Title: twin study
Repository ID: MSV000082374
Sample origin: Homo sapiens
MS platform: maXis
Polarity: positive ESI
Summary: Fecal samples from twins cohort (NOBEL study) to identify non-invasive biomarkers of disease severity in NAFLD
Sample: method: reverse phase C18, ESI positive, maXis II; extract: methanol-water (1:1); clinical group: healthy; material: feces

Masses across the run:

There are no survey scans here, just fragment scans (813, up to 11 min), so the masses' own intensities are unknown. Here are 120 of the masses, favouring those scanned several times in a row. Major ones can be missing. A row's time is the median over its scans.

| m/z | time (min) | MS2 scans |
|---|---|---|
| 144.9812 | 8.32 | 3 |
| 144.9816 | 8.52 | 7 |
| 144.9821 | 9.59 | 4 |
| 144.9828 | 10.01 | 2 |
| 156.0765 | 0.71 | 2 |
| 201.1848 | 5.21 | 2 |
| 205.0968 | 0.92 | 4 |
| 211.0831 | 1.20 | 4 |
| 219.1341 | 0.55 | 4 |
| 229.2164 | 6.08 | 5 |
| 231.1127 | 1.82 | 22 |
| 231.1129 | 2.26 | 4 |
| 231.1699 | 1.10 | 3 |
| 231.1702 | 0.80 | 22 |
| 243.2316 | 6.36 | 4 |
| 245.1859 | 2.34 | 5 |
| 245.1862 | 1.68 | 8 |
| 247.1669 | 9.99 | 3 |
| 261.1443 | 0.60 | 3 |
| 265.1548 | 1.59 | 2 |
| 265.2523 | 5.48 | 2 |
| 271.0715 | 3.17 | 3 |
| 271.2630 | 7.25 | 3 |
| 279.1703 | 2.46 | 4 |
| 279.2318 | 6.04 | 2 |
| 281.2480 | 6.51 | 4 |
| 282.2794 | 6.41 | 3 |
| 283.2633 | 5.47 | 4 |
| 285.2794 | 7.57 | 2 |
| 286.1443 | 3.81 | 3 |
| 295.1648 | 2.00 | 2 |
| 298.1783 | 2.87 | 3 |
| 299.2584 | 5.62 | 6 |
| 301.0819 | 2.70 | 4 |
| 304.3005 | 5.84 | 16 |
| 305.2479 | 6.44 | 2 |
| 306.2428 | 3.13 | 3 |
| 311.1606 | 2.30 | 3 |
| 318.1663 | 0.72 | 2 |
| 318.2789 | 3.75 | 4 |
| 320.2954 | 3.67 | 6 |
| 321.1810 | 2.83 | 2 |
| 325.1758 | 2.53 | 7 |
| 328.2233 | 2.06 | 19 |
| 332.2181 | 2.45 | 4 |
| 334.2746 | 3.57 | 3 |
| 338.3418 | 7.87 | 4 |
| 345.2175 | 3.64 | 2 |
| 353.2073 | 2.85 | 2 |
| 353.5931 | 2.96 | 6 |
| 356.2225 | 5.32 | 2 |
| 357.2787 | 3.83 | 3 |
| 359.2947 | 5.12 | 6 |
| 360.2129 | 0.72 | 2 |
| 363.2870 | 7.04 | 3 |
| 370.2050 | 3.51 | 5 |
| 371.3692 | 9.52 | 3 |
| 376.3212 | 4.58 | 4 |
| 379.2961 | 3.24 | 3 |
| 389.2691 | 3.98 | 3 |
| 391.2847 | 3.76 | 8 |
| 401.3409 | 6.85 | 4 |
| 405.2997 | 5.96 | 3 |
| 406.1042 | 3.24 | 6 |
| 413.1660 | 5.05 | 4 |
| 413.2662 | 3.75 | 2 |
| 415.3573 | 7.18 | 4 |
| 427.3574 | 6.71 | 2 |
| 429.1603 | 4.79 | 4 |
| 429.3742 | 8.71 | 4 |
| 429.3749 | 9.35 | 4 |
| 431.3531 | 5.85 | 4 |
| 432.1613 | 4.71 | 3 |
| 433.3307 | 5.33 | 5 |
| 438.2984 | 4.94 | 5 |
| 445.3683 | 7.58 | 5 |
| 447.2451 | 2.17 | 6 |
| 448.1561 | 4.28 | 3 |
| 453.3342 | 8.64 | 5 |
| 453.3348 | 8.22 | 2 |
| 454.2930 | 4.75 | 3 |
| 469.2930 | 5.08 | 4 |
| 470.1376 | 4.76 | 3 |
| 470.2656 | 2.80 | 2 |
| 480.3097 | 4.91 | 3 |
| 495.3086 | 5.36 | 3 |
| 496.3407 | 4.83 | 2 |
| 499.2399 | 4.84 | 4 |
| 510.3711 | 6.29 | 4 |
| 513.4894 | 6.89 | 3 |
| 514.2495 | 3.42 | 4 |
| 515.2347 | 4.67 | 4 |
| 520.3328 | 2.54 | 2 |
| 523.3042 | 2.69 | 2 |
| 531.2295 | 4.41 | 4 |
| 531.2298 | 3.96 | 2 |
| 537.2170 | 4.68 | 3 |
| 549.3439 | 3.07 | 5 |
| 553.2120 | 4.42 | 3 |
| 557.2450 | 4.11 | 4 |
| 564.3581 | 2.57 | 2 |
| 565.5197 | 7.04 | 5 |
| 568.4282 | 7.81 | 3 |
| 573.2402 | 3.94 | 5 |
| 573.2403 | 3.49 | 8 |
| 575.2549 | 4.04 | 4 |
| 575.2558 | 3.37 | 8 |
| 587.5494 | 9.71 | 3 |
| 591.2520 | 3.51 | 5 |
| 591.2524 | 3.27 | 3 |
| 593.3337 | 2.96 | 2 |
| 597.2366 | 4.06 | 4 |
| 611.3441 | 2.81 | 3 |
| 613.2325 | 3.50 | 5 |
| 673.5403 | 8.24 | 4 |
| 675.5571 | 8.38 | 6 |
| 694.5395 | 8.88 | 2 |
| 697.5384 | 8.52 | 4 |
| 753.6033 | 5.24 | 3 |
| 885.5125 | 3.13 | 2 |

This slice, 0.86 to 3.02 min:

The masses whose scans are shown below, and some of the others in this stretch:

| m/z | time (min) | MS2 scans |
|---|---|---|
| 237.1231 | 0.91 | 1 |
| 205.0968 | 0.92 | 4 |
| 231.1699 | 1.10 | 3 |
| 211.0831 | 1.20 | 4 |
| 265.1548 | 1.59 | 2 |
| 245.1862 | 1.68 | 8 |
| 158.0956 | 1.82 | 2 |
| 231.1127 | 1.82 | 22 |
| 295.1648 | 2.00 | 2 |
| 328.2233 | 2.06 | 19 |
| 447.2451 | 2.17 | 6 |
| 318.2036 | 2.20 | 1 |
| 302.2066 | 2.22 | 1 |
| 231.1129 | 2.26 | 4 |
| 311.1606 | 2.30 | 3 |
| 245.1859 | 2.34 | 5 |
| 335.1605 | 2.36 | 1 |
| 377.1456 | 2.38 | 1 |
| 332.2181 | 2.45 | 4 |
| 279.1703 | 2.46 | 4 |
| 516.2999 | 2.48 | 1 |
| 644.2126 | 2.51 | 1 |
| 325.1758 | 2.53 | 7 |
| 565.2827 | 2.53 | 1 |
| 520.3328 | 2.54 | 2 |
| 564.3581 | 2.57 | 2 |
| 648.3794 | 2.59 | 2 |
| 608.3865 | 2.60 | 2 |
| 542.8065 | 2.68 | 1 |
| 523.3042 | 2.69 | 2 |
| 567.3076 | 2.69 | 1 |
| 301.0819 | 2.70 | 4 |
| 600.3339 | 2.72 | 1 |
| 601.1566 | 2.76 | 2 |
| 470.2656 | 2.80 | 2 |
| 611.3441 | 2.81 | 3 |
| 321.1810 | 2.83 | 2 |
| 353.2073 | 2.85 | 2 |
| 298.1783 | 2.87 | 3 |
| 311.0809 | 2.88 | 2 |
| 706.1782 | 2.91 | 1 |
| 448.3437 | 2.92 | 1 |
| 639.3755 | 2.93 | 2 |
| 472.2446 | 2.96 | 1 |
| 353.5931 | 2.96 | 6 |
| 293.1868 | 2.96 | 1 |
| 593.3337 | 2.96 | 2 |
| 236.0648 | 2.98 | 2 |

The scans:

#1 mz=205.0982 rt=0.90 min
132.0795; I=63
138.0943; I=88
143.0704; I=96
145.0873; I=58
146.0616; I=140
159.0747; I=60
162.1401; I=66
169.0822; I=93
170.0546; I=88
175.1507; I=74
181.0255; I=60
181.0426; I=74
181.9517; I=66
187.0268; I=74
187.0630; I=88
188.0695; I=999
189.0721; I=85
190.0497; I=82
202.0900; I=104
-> Likely Tryptophan, NC(Cc1c[nH]c2ccccc12)C(=O)O (C11H12N2O2, [M+H]+). This scan alone may not settle the call.
Possible structures for C11H12N2O2 [M+H]+ (probability):
  Tryptophan, NC(Cc1c[nH]c2ccccc12)C(=O)O (0.83)
  other (0.17)
Assigned peaks:
  m/z 132.0795 C9H10N+ (piece *Cc1c[nH]c2ccccc12)
  m/z 188.0695 C11H10NO2+

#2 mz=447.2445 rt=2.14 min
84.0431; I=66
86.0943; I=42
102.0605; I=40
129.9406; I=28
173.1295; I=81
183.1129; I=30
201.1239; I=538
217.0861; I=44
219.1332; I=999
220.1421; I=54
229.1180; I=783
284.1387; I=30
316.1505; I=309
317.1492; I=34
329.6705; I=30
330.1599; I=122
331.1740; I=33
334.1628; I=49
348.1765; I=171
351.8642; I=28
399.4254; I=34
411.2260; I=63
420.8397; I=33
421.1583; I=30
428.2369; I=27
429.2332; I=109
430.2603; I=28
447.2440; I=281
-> Ion C19H35N4O8+, likely [M+H]+ of C19H34N4O8; structure open.
Assigned peaks:
  m/z 201.1239 C9H17N2O3+
  m/z 217.0861 C13H13O3+
  m/z 219.1332 C9H19N2O4+
  m/z 229.1180 C10H17N2O4+
  m/z 334.1628 C18H24NO5+
  m/z 429.2332 C19H33N4O7+
  m/z 447.2440 C19H35N4O8+ (precursor)

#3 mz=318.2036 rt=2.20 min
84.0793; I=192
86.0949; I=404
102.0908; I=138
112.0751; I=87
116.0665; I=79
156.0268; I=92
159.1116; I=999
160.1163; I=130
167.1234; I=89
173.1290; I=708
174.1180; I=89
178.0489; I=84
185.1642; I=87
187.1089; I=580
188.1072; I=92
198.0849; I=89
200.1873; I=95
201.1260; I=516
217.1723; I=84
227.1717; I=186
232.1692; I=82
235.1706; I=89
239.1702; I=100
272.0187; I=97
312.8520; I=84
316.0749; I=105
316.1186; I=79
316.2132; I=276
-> Ion C14H28N3O5+, likely [M+H]+ of C14H27N3O5; structure open. This scan alone may not settle the call.
Possible structures for C14H27N3O5 [M+H]+ (probability):
  Ser-Ile-Val, CCC(C)C(NC(=O)C(N)CO)C(=O)NC(C(=O)O)C(C)C (0.21)
  Ser-Leu-Val, CC(C)CC(NC(=O)C(N)CO)C(=O)NC(C(=O)O)C(C)C (0.15)
  Leu-Ser-Val, CC(C)CC(N)C(=O)NC(CO)C(=O)NC(C(=O)O)C(C)C (0.03)
  other (0.61)
Assigned peaks:
  m/z 102.0908 C5H12NO+
  m/z 112.0751 C6H10NO+
  m/z 159.1116 C7H15N2O2+
  m/z 185.1642 C10H21N2O+
  m/z 187.1089 C11H13N3+•
  m/z 188.1072 C12H14NO+
  m/z 201.1260 C12H15N3+•

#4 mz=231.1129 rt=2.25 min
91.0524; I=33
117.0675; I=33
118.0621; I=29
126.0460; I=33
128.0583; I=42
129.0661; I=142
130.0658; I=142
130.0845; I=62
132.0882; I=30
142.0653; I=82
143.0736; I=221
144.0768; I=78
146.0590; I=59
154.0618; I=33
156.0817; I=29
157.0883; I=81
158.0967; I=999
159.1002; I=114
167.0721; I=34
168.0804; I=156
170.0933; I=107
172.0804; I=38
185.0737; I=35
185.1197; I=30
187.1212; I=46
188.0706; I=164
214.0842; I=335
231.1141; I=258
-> C13H14N2O2, [M+H]+: Tetrahydroharman-3-carboxylic acid or an isomer (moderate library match). CC1NC(C(=O)O)Cc2c1[nH]c1ccccc21.
Assigned peaks:
  m/z 142.0653 C10H8N+
  m/z 146.0590 C9H8NO+
  m/z 158.0967 C11H12N+
  m/z 168.0804 C12H10N+
  m/z 187.1212 C12H15N2+
  m/z 188.0706 C11H10NO2+
  m/z 214.0842 C13H12NO2+
  m/z 231.1141 C13H15N2O2+ (precursor)

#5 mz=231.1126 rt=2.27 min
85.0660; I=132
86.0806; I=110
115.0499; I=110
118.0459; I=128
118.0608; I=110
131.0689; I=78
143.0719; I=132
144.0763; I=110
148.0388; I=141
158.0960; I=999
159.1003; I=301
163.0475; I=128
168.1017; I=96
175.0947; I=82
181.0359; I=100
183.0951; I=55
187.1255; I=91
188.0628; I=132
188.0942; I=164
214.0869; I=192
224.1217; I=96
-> The ion is C13H15N2O2+.
Possible structures for C13H14N2O2 [M+H]+ (probability):
  Tetrahydroharman-3-carboxylic acid, CC1NC(C(=O)O)Cc2c1[nH]c1ccccc21 (0.31)
  other (0.69)
Assigned peaks:
  m/z 115.0499 C4H7N2O2+
  m/z 143.0719 C10H9N+•
  m/z 148.0388 C8H6NO2+
  m/z 158.0960 C11H12N+
  m/z 188.0942 C11H12N2O+•

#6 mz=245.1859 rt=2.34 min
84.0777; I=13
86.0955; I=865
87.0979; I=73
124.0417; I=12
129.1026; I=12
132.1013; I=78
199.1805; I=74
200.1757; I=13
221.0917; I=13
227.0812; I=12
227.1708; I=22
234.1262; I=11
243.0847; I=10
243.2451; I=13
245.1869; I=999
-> Neutral formula C12H24N2O3 ([M+H]+); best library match Leucylleucine, SMILES CC(C)CC(N)C(=O)NC(CC(C)C)C(=O)O. The spectrum does not separate it from H-Leu-Ile-OH (CCC(C)C(NC(=O)C(N)CC(C)C)C(=O)O).
Assigned peaks:
  m/z 86.0955 C5H12N+
  m/z 129.1026 C6H13N2O+
  m/z 132.1013 C6H14NO2+
  m/z 199.1805 C11H23N2O+
  m/z 245.1869 C12H25N2O3+ (precursor)

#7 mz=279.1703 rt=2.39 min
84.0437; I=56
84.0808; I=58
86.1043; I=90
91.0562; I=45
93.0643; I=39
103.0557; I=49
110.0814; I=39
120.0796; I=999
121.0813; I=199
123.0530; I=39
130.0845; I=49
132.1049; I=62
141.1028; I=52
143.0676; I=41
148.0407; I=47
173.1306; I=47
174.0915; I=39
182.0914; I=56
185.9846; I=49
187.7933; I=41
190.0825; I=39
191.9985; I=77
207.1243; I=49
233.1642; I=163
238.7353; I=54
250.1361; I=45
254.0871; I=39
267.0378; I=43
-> Ion C15H23N2O3+, likely [M+H]+ of C15H22N2O3; structure open.
Assigned peaks:
  m/z 84.0437 C4H6NO+
  m/z 84.0808 C5H10N+
  m/z 120.0796 C8H10N+
  m/z 233.1642 C14H21N2O+

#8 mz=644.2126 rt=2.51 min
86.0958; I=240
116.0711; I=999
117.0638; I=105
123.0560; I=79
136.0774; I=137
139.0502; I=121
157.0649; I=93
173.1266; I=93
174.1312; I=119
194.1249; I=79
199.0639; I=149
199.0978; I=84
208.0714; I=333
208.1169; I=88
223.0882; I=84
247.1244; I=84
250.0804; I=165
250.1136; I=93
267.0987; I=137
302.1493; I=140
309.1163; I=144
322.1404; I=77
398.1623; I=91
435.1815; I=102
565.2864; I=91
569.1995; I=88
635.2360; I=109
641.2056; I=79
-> Low-mass fragments fit 116.0711 C5H10NO2+, 86.0958 C5H12N+. No confident formula. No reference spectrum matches.

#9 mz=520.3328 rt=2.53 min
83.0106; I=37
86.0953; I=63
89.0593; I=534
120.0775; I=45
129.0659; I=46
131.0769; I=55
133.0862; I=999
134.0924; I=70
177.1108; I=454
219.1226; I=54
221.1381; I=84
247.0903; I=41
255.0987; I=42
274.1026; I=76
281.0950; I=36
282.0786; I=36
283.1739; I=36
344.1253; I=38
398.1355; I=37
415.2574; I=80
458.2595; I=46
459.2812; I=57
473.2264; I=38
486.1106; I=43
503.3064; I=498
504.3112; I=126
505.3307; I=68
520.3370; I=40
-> The ion is C22H50NO12+. Class: Organooxygen compounds.
Assigned peaks:
  m/z 89.0593 C4H9O2+
  m/z 133.0862 C6H13O3+
  m/z 177.1108 C8H17O4+
  m/z 219.1226 C10H19O5+
  m/z 221.1381 C10H21O5+
  m/z 458.2595 C19H40NO11+
  m/z 459.2812 C20H43O11+
  m/z 503.3064 C22H47O12+
  m/z 520.3370 C22H50NO12+ (precursor)

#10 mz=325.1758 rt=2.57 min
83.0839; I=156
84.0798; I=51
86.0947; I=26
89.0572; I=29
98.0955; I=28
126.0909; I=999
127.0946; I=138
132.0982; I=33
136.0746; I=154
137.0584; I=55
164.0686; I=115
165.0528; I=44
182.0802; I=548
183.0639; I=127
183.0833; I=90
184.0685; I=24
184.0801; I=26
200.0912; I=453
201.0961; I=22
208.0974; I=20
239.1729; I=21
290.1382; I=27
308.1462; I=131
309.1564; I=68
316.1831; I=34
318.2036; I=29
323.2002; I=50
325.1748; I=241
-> Ion formula probably C16H25N2O5+.
Assigned peaks:
  m/z 84.0798 C5H10N+
  m/z 126.0909 C7H12NO+
  m/z 136.0746 C8H10NO+
  m/z 137.0584 C8H9O2+
  m/z 182.0802 C9H12NO3+
  m/z 183.0639 C9H11O4+
  m/z 200.0912 C9H14NO4+
  m/z 308.1462 C16H22NO5+
  m/z 325.1748 C16H25N2O5+ (precursor)

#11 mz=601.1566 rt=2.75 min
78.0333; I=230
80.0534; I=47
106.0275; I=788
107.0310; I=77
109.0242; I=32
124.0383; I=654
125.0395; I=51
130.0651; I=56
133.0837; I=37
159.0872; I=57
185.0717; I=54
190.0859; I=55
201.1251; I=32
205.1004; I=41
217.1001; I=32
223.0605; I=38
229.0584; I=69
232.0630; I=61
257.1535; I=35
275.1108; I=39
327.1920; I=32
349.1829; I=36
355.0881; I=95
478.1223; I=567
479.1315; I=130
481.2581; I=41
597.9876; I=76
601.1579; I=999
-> [M+H]+ of C30H24N4O10; probably Nicofuranose, O=C(OCC1OC(O)(COC(=O)c2cccnc2)C(OC(=O)c2cccnc2)C1OC(=O)c1cccnc1)c1cccnc1 or a near isomer.
Possible structures for C30H24N4O10 [M+H]+ (probability):
  Nicofuranose, O=C(OCC1OC(O)(COC(=O)c2cccnc2)C(OC(=O)c2cccnc2)C1OC(=O)c1cccnc1)c1cccnc1 (0.36)
  O=C(OC1C(O)C(O)C(OC(=O)c2cccnc2)C(OC(=O)c2cccnc2)C1OC(=O)c1cccnc1)c1cccnc1 (0.08)
  O=C(OCC1OC(OC(=O)c2cccnc2)C(OC(=O)c2cccnc2)C(OC(=O)c2cccnc2)C1O)c1cccnc1 (in silico) (0.03)
  O=C(OCC1OC(OC(=O)c2cccnc2)C(O)C(OC(=O)c2cccnc2)C1OC(=O)c1cccnc1)c1cccnc1 (in silico) (0.03)
  other (0.50)
Assigned peaks:
  m/z 78.0333 C5H4N+
  m/z 106.0275 C6H4NO+
  m/z 124.0383 C6H6NO2+
  m/z 130.0651 C9H8N+
  m/z 159.0872 C5H11N4O2+
  m/z 190.0859 C11H12NO2+
  m/z 205.1004 C16H13+
  m/z 217.1001 C17H13+
  m/z 229.0584 C12H9N2O3+
  m/z 355.0881 C13H15N4O8+
  m/z 478.1223 C24H20N3O8+
  m/z 601.1579 C30H25N4O10+ (precursor)

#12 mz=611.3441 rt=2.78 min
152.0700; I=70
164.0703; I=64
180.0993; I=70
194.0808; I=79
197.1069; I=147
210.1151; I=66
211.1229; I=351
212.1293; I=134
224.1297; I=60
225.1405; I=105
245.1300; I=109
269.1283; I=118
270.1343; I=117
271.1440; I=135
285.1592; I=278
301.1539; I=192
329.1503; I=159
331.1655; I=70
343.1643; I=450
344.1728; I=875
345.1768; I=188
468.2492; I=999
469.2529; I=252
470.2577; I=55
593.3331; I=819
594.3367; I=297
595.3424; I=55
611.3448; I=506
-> Ion C33H47N4O7+, likely [M+H]+ of C33H46N4O7; structure open.
Assigned peaks:
  m/z 152.0700 C8H10NO2+
  m/z 164.0703 C9H10NO2+
  m/z 194.0808 C10H12NO3+
  m/z 197.1069 C13H13N2+
  m/z 211.1229 C14H15N2+
  m/z 212.1293 C14H16N2+•
  m/z 245.1300 C19H17+
  m/z 269.1283 C16H17N2O2+
  m/z 270.1343 C13H20NO5+
  m/z 271.1440 C16H19N2O2+
  m/z 285.1592 C17H21N2O2+
  m/z 301.1539 C17H21N2O3+
  m/z 331.1655 C18H23N2O4+
  m/z 343.1643 C19H23N2O4+
  m/z 344.1728 C22H22N3O+
  m/z 593.3331 C33H45N4O6+
  m/z 611.3448 C33H47N4O7+ (precursor)

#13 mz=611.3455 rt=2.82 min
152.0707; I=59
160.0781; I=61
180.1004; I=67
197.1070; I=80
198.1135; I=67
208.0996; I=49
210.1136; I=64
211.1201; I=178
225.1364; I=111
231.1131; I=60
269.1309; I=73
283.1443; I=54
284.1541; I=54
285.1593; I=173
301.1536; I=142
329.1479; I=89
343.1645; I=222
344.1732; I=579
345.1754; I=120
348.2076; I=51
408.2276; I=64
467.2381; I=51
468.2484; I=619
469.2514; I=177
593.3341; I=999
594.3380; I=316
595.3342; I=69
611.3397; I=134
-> Ion C33H47N4O7+, likely [M+H]+ of C33H46N4O7; structure open.
Assigned peaks:
  m/z 152.0707 C8H10NO2+
  m/z 180.1004 C10H14NO2+
  m/z 197.1070 C13H13N2+
  m/z 211.1201 C11H17NO3+•
  m/z 225.1364 C15H17N2+
  m/z 231.1131 C13H15N2O2+
  m/z 269.1309 C21H17+
  m/z 283.1443 C17H19N2O2+
  m/z 285.1593 C17H21N2O2+
  m/z 301.1536 C17H21N2O3+
  m/z 329.1479 C18H21N2O4+
  m/z 343.1645 C19H23N2O4+
  m/z 344.1732 C22H22N3O+
  m/z 408.2276 C24H30N3O3+
  m/z 467.2381 C28H35O6+
  m/z 468.2484 C26H34N3O5+
  m/z 593.3341 C33H45N4O6+
  m/z 611.3397 C33H47N4O7+ (precursor)

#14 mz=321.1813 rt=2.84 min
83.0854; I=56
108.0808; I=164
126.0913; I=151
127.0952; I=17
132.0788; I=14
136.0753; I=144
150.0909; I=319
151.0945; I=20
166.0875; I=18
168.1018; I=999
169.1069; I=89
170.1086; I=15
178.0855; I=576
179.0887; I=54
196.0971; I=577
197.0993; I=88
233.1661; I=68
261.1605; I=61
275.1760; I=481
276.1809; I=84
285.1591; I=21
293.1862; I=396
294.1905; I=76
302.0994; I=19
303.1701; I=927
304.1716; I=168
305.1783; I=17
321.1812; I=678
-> Ion C17H25N2O4+, likely [M+H]+ of C17H24N2O4; structure open.
Assigned peaks:
  m/z 83.0854 C6H11+
  m/z 108.0808 C7H10N+
  m/z 126.0913 C7H12NO+
  m/z 136.0753 C8H10NO+
  m/z 150.0909 C9H12NO+
  m/z 168.1018 C9H14NO2+
  m/z 178.0855 C10H12NO2+
  m/z 196.0971 C10H14NO3+
  m/z 261.1605 C15H21N2O2+
  m/z 275.1760 C16H23N2O2+
  m/z 293.1862 C16H25N2O3+
  m/z 303.1701 C17H23N2O3+
  m/z 321.1812 C17H25N2O4+ (precursor)

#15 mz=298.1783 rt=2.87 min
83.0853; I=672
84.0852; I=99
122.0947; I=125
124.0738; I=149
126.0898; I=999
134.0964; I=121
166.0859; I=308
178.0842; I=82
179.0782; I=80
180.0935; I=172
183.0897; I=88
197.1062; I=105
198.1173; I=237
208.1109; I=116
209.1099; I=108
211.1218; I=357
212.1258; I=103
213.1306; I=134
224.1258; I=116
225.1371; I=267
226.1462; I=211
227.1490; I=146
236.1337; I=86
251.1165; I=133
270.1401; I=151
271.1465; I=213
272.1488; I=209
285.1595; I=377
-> Ion formula probably C19H24NO2+. This scan alone may not settle the call. Much of the strong signal is not assigned to this ion.

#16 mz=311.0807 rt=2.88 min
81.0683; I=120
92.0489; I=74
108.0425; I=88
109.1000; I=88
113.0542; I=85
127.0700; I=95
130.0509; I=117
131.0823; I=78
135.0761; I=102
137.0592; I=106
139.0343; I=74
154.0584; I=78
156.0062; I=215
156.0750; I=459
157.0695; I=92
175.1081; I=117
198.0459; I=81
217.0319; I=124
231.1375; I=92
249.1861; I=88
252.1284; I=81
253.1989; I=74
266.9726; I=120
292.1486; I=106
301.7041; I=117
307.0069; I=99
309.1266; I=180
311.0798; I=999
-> Ion formula probably C12H15N4O4S+.

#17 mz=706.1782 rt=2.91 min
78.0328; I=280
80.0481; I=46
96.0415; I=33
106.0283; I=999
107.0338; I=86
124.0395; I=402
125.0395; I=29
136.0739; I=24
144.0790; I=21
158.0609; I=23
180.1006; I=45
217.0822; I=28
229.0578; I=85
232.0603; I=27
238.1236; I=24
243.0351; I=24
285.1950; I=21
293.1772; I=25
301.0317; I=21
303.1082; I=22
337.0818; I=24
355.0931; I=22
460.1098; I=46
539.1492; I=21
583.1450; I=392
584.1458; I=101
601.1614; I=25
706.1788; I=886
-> Ion formula probably C36H28N5O11+.
Possible structures for C36H27N5O11 [M+H]+ (probability):
  O=C(OCC1OC(OC(=O)c2cccnc2)C(OC(=O)c2cccnc2)C(OC(=O)c2cccnc2)C1OC(=O)c1cccnc1)c1cccnc1 (in silico) (0.09)
  O=C(OC1C(O)C(OC(=O)c2cccnc2)C(OC(=O)c2cccnc2)C(OC(=O)c2cccnc2)C1OC(=O)c1cccnc1)c1cccnc1 (0.08)
  O=CC(OC(=O)c1cccnc1)C(OC(=O)c1cccnc1)C(OC(=O)c1cccnc1)C(COC(=O)c1cccnc1)OC(=O)c1cccnc1 (0.06)
  other (0.77)
Assigned peaks:
  m/z 78.0328 C5H4N+
  m/z 80.0481 C5H6N+
  m/z 106.0283 C6H4NO+
  m/z 124.0395 C6H6NO2+
  m/z 180.1006 C10H14NO2+
  m/z 706.1788 C36H28N5O11+ (precursor)

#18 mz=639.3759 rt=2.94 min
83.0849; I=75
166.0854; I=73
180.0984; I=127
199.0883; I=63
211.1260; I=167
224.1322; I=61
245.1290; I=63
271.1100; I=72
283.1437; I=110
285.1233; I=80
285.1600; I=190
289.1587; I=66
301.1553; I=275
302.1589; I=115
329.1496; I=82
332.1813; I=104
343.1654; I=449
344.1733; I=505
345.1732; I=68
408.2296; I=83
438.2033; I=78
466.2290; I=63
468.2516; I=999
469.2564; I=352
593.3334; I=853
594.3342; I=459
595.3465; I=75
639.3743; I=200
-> Ion C35H51N4O7+, likely [M+H]+ of C35H50N4O7; structure open.
Assigned peaks:
  m/z 83.0849 C6H11+
  m/z 166.0854 C9H12NO2+
  m/z 245.1290 C14H17N2O2+
  m/z 271.1100 C20H15O+
  m/z 283.1437 C17H19N2O2+
  m/z 285.1233 C16H17N2O3+
  m/z 285.1600 C17H21N2O2+
  m/z 289.1587 C21H21O+
  m/z 301.1553 C17H21N2O3+
  m/z 329.1496 C18H21N2O4+
  m/z 332.1813 C14H26N3O6+
  m/z 343.1654 C19H23N2O4+
  m/z 344.1733 C22H22N3O+
  m/z 438.2033 C24H28N3O5+
  m/z 466.2290 C26H32N3O5+
  m/z 468.2516 C28H36O6+•
  m/z 593.3334 C33H45N4O6+
  m/z 595.3465 C33H47N4O6+
  m/z 639.3743 C35H51N4O7+ (precursor)

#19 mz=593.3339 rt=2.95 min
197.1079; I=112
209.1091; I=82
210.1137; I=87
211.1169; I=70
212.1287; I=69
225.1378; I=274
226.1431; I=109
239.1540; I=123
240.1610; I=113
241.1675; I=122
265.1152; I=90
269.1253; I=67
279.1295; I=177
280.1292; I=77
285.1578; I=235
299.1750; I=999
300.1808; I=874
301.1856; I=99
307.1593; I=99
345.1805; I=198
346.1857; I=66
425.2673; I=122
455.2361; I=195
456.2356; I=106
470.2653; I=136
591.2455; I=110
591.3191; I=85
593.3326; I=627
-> Ion C33H45N4O6+, likely [M+H]+ of C33H44N4O6; structure open. Class: Tetrapyrroles and derivatives.
Possible structures for C33H44N4O6 [M+H]+ (probability):
  Urobilinogen, CCC1=C(C)C(Cc2[nH]c(Cc3[nH]c(CC4NC(=O)C(C)=C4CC)c(C)c3CCC(=O)O)c(CCC(=O)O)c2C)NC1=O (0.42)
  CCC1=C(C)C(Cc2[nH]c(Cc3[nH]c(CC4NC(=O)C(CC)=C4C)c(C)c3CCC(=O)O)c(CCC(=O)O)c2C)NC1=O (0.04)
  other (0.54)
Assigned peaks:
  m/z 212.1287 C11H18NO3+
  m/z 225.1378 C15H17N2+
  m/z 239.1540 C16H19N2+
  m/z 240.1610 C16H20N2+•
  m/z 241.1675 C16H21N2+
  m/z 279.1295 C9H19N4O6+
  m/z 280.1292 C13H18N3O4+
  m/z 285.1578 C17H21N2O2+
  m/z 299.1750 C18H23N2O2+
  m/z 300.1808 C15H26NO5+
  m/z 307.1593 C11H23N4O6+
  m/z 345.1805 C19H25N2O4+
  m/z 456.2356 C26H34NO6+
  m/z 593.3326 C33H45N4O6+ (precursor)

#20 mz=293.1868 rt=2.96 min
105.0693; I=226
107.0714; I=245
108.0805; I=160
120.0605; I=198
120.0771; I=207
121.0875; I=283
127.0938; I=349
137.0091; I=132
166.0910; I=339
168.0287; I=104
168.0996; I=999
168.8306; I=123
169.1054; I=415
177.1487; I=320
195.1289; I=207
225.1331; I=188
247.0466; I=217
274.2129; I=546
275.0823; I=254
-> The ion is C16H25N2O3+. This scan alone may not settle the call.

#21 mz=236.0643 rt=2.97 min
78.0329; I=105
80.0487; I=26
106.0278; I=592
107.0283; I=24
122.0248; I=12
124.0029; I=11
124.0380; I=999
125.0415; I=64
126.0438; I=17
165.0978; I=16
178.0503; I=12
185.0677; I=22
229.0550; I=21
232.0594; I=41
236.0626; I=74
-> Ion C10H10N3O4+, likely [M+H]+ of C10H9N3O4; structure open.
Assigned peaks:
  m/z 78.0329 C5H4N+
  m/z 106.0278 C6H4NO+
  m/z 124.0380 C6H6NO2+

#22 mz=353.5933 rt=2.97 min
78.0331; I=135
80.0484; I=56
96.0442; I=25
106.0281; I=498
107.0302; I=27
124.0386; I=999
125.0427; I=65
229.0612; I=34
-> Low-mass fragments fit 80.0484 C5H6N+, 78.0331 C5H4N+. No confident formula. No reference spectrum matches.

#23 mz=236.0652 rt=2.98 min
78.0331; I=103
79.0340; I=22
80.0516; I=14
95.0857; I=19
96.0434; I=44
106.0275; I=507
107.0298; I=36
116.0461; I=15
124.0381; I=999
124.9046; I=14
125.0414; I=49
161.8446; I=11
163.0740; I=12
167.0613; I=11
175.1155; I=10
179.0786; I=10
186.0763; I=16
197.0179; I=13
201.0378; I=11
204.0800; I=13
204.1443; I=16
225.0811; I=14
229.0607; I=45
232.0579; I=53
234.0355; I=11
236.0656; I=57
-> Ion C10H10N3O4+, likely [M+H]+ of C10H9N3O4; structure open.
Assigned peaks:
  m/z 78.0331 C5H4N+
  m/z 96.0434 C5H6NO+
  m/z 106.0275 C6H4NO+
  m/z 124.0381 C6H6NO2+
  m/z 236.0656 C10H10N3O4+ (precursor)

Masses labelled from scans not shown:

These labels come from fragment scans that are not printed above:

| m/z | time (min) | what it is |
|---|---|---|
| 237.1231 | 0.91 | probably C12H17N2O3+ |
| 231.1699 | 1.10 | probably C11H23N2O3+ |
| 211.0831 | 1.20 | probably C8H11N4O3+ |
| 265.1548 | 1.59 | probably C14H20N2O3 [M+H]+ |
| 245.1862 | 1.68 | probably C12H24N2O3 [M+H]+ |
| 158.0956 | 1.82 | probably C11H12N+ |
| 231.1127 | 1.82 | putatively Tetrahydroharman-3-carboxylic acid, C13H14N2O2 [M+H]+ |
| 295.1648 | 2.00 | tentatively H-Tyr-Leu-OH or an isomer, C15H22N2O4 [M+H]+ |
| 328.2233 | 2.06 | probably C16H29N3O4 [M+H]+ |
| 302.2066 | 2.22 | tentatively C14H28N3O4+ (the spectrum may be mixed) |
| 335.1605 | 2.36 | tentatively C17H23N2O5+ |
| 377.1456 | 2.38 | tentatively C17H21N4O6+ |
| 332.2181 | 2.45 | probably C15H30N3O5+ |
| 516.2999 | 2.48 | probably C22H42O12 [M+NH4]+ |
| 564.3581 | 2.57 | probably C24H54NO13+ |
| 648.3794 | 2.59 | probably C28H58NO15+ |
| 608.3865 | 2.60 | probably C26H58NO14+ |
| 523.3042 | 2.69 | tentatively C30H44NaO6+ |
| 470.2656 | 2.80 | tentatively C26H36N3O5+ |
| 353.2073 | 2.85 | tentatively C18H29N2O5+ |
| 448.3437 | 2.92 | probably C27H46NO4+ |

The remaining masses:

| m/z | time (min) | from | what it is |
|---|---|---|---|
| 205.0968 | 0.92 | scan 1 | likely Tryptophan, C11H12N2O2 [M+H]+ |
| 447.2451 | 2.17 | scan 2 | probably C19H34N4O8 [M+H]+ |
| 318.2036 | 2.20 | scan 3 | probably C14H27N3O5 [M+H]+ |
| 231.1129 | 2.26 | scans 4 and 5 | tentatively Tetrahydroharman-3-carboxylic acid or an isomer, C13H14N2O2 [M+H]+ |
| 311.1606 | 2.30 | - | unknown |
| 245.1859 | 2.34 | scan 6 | putatively Leucylleucine or an isomer, C12H24N2O3 [M+H]+ |
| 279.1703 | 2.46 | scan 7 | probably C15H22N2O3 [M+H]+ |
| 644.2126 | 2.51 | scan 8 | unknown |
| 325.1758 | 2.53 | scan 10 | tentatively C16H25N2O5+ |
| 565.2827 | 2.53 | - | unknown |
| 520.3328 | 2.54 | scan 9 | C22H50NO12+ |
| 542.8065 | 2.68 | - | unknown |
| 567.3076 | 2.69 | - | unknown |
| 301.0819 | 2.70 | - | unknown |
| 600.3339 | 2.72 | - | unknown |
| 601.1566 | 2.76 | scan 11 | likely Nicofuranose or an isomer, C30H24N4O10 [M+H]+ |
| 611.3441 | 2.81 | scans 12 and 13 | probably C33H46N4O7 [M+H]+ |
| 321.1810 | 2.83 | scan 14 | probably C17H24N2O4 [M+H]+ |
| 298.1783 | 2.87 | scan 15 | tentatively C19H24NO2+ (the spectrum may be mixed) |
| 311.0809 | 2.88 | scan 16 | tentatively C12H15N4O4S+ |
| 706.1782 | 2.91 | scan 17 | tentatively C36H28N5O11+ |
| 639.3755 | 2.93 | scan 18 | probably C35H50N4O7 [M+H]+ |
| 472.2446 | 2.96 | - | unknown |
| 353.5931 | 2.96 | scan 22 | unknown |
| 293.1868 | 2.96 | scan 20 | probably C16H25N2O3+ |
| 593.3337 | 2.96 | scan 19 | probably C33H44N4O6 [M+H]+ |
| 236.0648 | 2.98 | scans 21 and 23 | probably C10H9N3O4 [M+H]+ |